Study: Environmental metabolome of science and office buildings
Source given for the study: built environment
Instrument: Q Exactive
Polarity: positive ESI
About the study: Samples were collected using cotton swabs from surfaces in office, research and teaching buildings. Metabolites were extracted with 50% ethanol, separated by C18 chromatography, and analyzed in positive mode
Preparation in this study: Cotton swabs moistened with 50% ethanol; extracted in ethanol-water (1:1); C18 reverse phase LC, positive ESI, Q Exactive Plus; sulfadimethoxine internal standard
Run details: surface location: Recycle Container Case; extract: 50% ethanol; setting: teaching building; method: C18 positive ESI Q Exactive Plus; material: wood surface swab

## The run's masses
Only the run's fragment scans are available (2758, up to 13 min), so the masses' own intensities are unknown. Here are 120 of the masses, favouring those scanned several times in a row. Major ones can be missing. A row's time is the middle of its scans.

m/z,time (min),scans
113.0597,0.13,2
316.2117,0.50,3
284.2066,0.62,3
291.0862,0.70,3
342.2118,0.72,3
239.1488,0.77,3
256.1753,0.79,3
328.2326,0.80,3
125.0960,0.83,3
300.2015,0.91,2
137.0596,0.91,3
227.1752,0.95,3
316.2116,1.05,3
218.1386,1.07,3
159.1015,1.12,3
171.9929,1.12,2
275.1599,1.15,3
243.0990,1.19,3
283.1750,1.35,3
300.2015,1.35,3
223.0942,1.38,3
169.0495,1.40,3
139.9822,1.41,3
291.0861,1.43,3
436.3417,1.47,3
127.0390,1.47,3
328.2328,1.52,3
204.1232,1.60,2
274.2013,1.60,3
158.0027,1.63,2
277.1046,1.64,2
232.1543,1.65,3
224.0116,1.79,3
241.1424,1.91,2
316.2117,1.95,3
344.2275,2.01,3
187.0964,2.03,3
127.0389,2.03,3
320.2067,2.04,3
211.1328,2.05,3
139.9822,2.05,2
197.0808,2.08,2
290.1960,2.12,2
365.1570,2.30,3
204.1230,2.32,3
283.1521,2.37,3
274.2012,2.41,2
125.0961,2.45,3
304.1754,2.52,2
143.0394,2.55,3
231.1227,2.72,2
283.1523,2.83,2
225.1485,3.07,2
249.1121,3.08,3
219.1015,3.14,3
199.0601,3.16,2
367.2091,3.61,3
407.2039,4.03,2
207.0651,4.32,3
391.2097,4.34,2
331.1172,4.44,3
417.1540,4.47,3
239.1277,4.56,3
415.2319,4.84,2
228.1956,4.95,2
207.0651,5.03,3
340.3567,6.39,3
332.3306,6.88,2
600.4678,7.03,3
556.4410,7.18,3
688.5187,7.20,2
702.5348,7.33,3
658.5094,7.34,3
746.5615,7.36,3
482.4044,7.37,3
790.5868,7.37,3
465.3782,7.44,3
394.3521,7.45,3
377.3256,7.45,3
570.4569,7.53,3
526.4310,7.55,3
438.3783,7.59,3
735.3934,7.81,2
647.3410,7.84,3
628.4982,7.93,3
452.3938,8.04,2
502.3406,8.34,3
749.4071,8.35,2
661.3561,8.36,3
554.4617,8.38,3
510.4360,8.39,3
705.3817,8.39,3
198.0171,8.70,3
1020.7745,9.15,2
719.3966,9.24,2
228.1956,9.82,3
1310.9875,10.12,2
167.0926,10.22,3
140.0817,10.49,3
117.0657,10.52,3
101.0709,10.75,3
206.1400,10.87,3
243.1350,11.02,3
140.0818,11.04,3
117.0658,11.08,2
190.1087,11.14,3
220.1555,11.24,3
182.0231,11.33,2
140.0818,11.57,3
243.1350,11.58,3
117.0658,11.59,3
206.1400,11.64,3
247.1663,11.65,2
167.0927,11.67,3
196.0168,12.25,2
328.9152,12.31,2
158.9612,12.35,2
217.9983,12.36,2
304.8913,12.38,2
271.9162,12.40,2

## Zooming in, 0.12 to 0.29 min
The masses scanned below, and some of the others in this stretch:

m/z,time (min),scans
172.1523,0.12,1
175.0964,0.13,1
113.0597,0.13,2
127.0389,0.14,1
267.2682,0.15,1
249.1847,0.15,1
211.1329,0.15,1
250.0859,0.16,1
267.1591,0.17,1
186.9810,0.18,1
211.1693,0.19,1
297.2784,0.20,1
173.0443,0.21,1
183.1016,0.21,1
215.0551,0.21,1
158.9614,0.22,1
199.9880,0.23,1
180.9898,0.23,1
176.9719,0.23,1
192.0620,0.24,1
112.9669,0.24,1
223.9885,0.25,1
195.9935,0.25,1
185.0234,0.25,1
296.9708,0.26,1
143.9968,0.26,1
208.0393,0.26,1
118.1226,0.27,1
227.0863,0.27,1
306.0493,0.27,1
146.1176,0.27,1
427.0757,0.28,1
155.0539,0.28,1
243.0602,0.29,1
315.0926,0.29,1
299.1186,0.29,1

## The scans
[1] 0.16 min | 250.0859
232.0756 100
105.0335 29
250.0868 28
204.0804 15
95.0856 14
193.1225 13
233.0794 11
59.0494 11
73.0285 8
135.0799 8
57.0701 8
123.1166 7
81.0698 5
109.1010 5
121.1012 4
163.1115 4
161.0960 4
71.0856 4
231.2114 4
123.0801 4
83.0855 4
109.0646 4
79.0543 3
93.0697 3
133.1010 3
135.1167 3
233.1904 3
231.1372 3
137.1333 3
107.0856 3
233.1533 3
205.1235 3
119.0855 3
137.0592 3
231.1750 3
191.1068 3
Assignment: C16H12NO2+; most likely C16H11NO2 as [M+H]+. No structure assigned. (p = 0.96).
Annotated peaks:
- 250.0868 precursor
- 232.0756 C16H10NO+ (loss of H2O)
- 204.0804 C15H10N+ (loss of CH2O2)
- 105.0335 C7H5O+
- 73.0285 C3H5O2+

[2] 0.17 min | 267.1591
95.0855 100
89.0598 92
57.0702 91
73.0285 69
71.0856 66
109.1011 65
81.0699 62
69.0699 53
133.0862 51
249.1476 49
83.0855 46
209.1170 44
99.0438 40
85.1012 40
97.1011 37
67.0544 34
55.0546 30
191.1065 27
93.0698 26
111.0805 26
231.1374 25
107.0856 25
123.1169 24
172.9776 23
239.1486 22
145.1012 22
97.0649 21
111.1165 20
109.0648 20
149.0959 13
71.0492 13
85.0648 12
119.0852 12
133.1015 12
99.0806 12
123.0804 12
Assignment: Composition C15H23O4+; not identified further. (p = 0.99).
Annotated peaks:
- 249.1476 C15H21O3+ (loss of H2O)
- 231.1374 C15H19O2+ (loss of 2 H2O)
- 209.1170 C12H17O3+ (loss of C3H6O)
- 191.1065 C12H15O2+ (loss of C3H8O2)
- 149.0959 C10H13O+
- 145.1012 C11H13+
- 133.1015 C10H13+
- 123.1169 C9H15+
- 123.0804 C8H11O+
- 119.0852 C9H11+
- 111.1165 C8H15+
- 111.0805 C7H11O+
- 109.1011 C8H13+
- 109.0648 C7H9O+
- 107.0856 C8H11+
- 99.0806 C6H11O+
- 99.0438 C5H7O2+
- 97.1011 C7H13+
- 97.0649 C6H9O+
- 95.0855 C7H11+
- 93.0698 C7H9+
- 85.1012 C6H13+
- 85.0648 C5H9O+
- 83.0855 C6H11+
- 81.0699 C6H9+
- 73.0285 C3H5O2+
- 71.0856 C5H11+
- 71.0492 C4H7O+
- 69.0699 C5H9+
- 67.0544 C5H7+
- 57.0702 C4H9+
- 55.0546 C4H7+

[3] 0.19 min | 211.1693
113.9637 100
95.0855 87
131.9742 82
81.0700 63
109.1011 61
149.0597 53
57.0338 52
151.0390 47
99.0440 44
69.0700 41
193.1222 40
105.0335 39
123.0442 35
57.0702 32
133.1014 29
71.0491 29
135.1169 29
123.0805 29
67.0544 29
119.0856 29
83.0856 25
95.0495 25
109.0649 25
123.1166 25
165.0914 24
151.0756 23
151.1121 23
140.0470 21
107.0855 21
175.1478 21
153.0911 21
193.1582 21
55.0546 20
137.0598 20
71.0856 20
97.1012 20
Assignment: C13H23O2+; most likely C13H22O2 as [M+H]+. No structure assigned. (p = 0.96).
Annotated peaks:
- 193.1582 C13H21O+ (loss of H2O)
- 175.1478 C13H19+ (loss of 2 H2O)
- 153.0911 C9H13O2+ (loss of C4H10)
- 151.1121 C10H15O+ (loss of C3H8O)
- 135.1169 C10H15+ (loss of C3H8O2)
- 133.1014 C10H13+
- 123.1166 C9H15+ (loss of C4H8O2)
- 123.0805 C8H11O+ (loss of C5H12O)
- 109.1011 C8H13+
- 109.0649 C7H9O+
- 107.0855 C8H11+
- 99.0440 C5H7O2+
- 97.1012 C7H13+
- 95.0855 C7H11+
- 95.0495 C6H7O+
- 83.0856 C6H11+
- 81.0700 C6H9+
- 71.0856 C5H11+
- 71.0491 C4H7O+
- 69.0700 C5H9+
- 67.0544 C5H7+
- 57.0702 C4H9+
- 57.0338 C3H5O+
- 55.0546 C4H7+

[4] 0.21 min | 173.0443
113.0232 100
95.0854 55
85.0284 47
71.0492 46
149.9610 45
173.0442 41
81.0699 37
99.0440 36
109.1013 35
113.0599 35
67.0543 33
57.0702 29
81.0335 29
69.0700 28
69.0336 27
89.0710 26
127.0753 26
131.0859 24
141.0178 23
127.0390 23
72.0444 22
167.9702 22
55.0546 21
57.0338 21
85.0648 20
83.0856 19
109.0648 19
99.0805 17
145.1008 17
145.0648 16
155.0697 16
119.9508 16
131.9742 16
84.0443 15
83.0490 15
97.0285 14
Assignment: Ion formula probably C7H9O5+. (p = 0.87).
Annotated peaks:
- 173.0442 precursor
- 141.0178 C6H5O4+ (loss of CH4O)
- 127.0390 C6H7O3+ (loss of CH2O2)
- 113.0232 C5H5O3+ (loss of C2H4O2)
- 99.0440 C5H7O2+ (loss of C2H2O3)
- 97.0285 C5H5O2+ (loss of C2H4O3)
- 85.0648 C5H9O+ (loss of C2O4)
- 85.0284 C4H5O2+ (loss of C3H4O3)
- 83.0490 C5H7O+ (loss of C2H2O4)
- 81.0335 C5H5O+ (loss of C2H4O4)
- 71.0492 C4H7O+
- 69.0336 C4H5O+
- 67.0543 C5H7+
- 57.0702 C4H9+
- 57.0338 C3H5O+
- 55.0546 C4H7+

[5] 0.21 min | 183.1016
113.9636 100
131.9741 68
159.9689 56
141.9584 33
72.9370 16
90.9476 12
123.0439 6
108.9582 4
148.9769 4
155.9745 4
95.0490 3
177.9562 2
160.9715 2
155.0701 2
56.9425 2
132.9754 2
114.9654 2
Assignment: Likely inorganic or metal-containing ion. (p = 0.80)

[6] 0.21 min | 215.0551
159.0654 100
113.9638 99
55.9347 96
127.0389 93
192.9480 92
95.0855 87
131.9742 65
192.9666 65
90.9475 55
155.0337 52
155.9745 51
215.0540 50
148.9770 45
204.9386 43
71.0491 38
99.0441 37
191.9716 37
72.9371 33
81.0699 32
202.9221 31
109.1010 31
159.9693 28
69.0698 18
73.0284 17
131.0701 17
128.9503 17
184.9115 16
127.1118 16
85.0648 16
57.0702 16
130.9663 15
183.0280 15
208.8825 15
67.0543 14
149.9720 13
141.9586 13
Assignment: Composition C9H11O6+; not identified further. This scan alone may not settle the call.

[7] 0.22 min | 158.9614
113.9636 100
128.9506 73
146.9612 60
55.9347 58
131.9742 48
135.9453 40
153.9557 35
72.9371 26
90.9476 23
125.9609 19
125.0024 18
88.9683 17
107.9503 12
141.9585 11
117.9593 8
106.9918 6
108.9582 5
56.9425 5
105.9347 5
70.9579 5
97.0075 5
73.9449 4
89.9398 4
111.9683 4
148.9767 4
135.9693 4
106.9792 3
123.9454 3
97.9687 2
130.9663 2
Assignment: Likely salt cluster ion. (p = 0.80)

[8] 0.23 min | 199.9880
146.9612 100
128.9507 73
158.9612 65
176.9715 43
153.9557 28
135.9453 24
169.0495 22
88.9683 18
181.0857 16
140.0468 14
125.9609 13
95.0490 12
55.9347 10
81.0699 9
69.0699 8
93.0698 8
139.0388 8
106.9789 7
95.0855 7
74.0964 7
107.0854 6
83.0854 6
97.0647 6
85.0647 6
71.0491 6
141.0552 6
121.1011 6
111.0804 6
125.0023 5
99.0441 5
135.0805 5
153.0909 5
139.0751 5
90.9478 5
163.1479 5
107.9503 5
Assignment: Likely inorganic or metal-containing ion. (p = 0.80)

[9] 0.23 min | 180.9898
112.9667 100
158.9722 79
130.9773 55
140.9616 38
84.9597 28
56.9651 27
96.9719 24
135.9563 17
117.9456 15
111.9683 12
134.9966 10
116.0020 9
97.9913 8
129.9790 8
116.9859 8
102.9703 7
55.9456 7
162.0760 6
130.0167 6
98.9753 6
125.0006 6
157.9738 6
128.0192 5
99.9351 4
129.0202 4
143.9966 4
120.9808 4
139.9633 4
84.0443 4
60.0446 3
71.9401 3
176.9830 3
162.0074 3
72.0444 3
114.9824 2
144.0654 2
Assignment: Likely inorganic or metal-containing ion. (p = 0.80)

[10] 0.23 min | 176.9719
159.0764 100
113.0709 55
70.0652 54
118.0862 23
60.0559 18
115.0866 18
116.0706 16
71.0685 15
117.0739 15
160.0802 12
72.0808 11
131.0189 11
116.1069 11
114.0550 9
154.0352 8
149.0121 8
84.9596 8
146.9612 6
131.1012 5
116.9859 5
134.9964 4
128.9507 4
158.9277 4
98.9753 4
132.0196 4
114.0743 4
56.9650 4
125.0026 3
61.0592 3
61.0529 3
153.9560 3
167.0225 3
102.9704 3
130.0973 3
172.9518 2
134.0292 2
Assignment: Likely iron adduct ion: FeC3H7NO4+. This scan alone may not settle the call. (p = 0.90)

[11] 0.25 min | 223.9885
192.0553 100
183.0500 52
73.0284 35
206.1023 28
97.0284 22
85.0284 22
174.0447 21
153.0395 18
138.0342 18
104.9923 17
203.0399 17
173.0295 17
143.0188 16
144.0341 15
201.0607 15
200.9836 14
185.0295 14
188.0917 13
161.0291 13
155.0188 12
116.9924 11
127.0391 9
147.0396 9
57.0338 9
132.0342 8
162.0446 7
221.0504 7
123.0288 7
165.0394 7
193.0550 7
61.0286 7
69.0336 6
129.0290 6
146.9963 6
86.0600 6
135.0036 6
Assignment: Likely inorganic or metal-containing ion. This scan alone may not settle the call. (p = 0.78)

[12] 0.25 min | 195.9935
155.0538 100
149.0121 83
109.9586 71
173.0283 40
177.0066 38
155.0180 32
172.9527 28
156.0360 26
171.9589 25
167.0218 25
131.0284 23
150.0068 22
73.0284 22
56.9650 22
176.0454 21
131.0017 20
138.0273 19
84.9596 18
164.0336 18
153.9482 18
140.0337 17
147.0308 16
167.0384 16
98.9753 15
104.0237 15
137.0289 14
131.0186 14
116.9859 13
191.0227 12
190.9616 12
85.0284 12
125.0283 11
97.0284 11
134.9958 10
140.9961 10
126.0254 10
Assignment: Likely iron adduct ion: FeC6H8N2O2+. This scan alone may not settle the call. (p = 0.92)

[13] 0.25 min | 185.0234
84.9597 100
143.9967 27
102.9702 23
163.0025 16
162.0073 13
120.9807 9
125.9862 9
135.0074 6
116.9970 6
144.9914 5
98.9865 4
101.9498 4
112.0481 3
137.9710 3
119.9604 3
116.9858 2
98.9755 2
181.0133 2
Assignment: Likely calcium adduct ion: CaC5H9N2O3+. (p = 0.72)

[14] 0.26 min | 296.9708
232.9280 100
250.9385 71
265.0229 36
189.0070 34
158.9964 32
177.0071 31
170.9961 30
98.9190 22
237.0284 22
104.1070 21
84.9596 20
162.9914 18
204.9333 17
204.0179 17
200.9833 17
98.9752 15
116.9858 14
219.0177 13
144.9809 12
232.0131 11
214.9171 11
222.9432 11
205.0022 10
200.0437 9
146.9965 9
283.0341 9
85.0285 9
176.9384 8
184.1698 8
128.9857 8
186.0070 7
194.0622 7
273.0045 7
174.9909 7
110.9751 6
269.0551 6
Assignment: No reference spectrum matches. No confident formula. Small ions: 85.0285 C4H5O2+.

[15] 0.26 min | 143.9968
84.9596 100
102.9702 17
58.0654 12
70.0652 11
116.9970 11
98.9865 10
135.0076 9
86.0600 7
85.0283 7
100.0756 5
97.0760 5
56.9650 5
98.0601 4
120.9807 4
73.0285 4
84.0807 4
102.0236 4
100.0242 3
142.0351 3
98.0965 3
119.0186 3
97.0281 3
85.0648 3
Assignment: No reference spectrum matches. No confident formula.

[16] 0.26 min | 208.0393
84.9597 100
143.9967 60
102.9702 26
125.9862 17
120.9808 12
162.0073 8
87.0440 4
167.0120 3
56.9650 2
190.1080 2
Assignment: Likely calcium adduct ion: CaC7H10N3O2+. (p = 0.80)

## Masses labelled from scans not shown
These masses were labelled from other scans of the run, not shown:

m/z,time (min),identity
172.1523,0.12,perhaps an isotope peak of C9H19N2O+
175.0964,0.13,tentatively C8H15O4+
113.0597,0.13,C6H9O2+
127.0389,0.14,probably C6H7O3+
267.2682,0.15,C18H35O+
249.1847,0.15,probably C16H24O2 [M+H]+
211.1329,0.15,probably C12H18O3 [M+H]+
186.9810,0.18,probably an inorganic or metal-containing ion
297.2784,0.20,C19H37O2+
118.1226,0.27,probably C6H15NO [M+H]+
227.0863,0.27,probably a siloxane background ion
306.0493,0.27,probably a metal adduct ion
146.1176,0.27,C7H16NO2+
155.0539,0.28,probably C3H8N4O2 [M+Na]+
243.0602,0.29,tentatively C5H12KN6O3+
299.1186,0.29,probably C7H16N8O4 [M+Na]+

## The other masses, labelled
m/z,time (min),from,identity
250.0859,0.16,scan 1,probably C16H11NO2 [M+H]+
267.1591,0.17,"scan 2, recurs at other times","C15H23O4+ (perhaps background, or a peak's tail)"
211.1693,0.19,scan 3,probably C13H22O2 [M+H]+
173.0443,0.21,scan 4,tentatively C7H9O5+
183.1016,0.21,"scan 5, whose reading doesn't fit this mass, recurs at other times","unknown (perhaps background, or a peak's tail)"
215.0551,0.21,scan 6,probably C9H11O6+
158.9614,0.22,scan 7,probably a salt cluster ion
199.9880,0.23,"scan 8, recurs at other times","probably an inorganic or metal-containing ion (perhaps background, or a peak's tail)"
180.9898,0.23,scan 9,probably an inorganic or metal-containing ion
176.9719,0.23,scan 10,probably an iron adduct ion
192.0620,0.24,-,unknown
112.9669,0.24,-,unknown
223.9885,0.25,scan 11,probably an inorganic or metal-containing ion
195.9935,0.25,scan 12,probably an iron adduct ion
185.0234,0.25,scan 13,probably a calcium adduct ion
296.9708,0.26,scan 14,unknown
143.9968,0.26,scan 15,unknown
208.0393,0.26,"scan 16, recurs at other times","probably a calcium adduct ion (perhaps background, or a peak's tail)"
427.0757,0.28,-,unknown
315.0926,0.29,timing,probably [M+K]+ of the molecule that gives 299.1186 (C7H16N8O4)

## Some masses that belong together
- At 0.29 min, 2 masses probably come from one molecule, C7H16N8O4: 299.1186 [M+Na]+ and 315.0926 [M+K]+.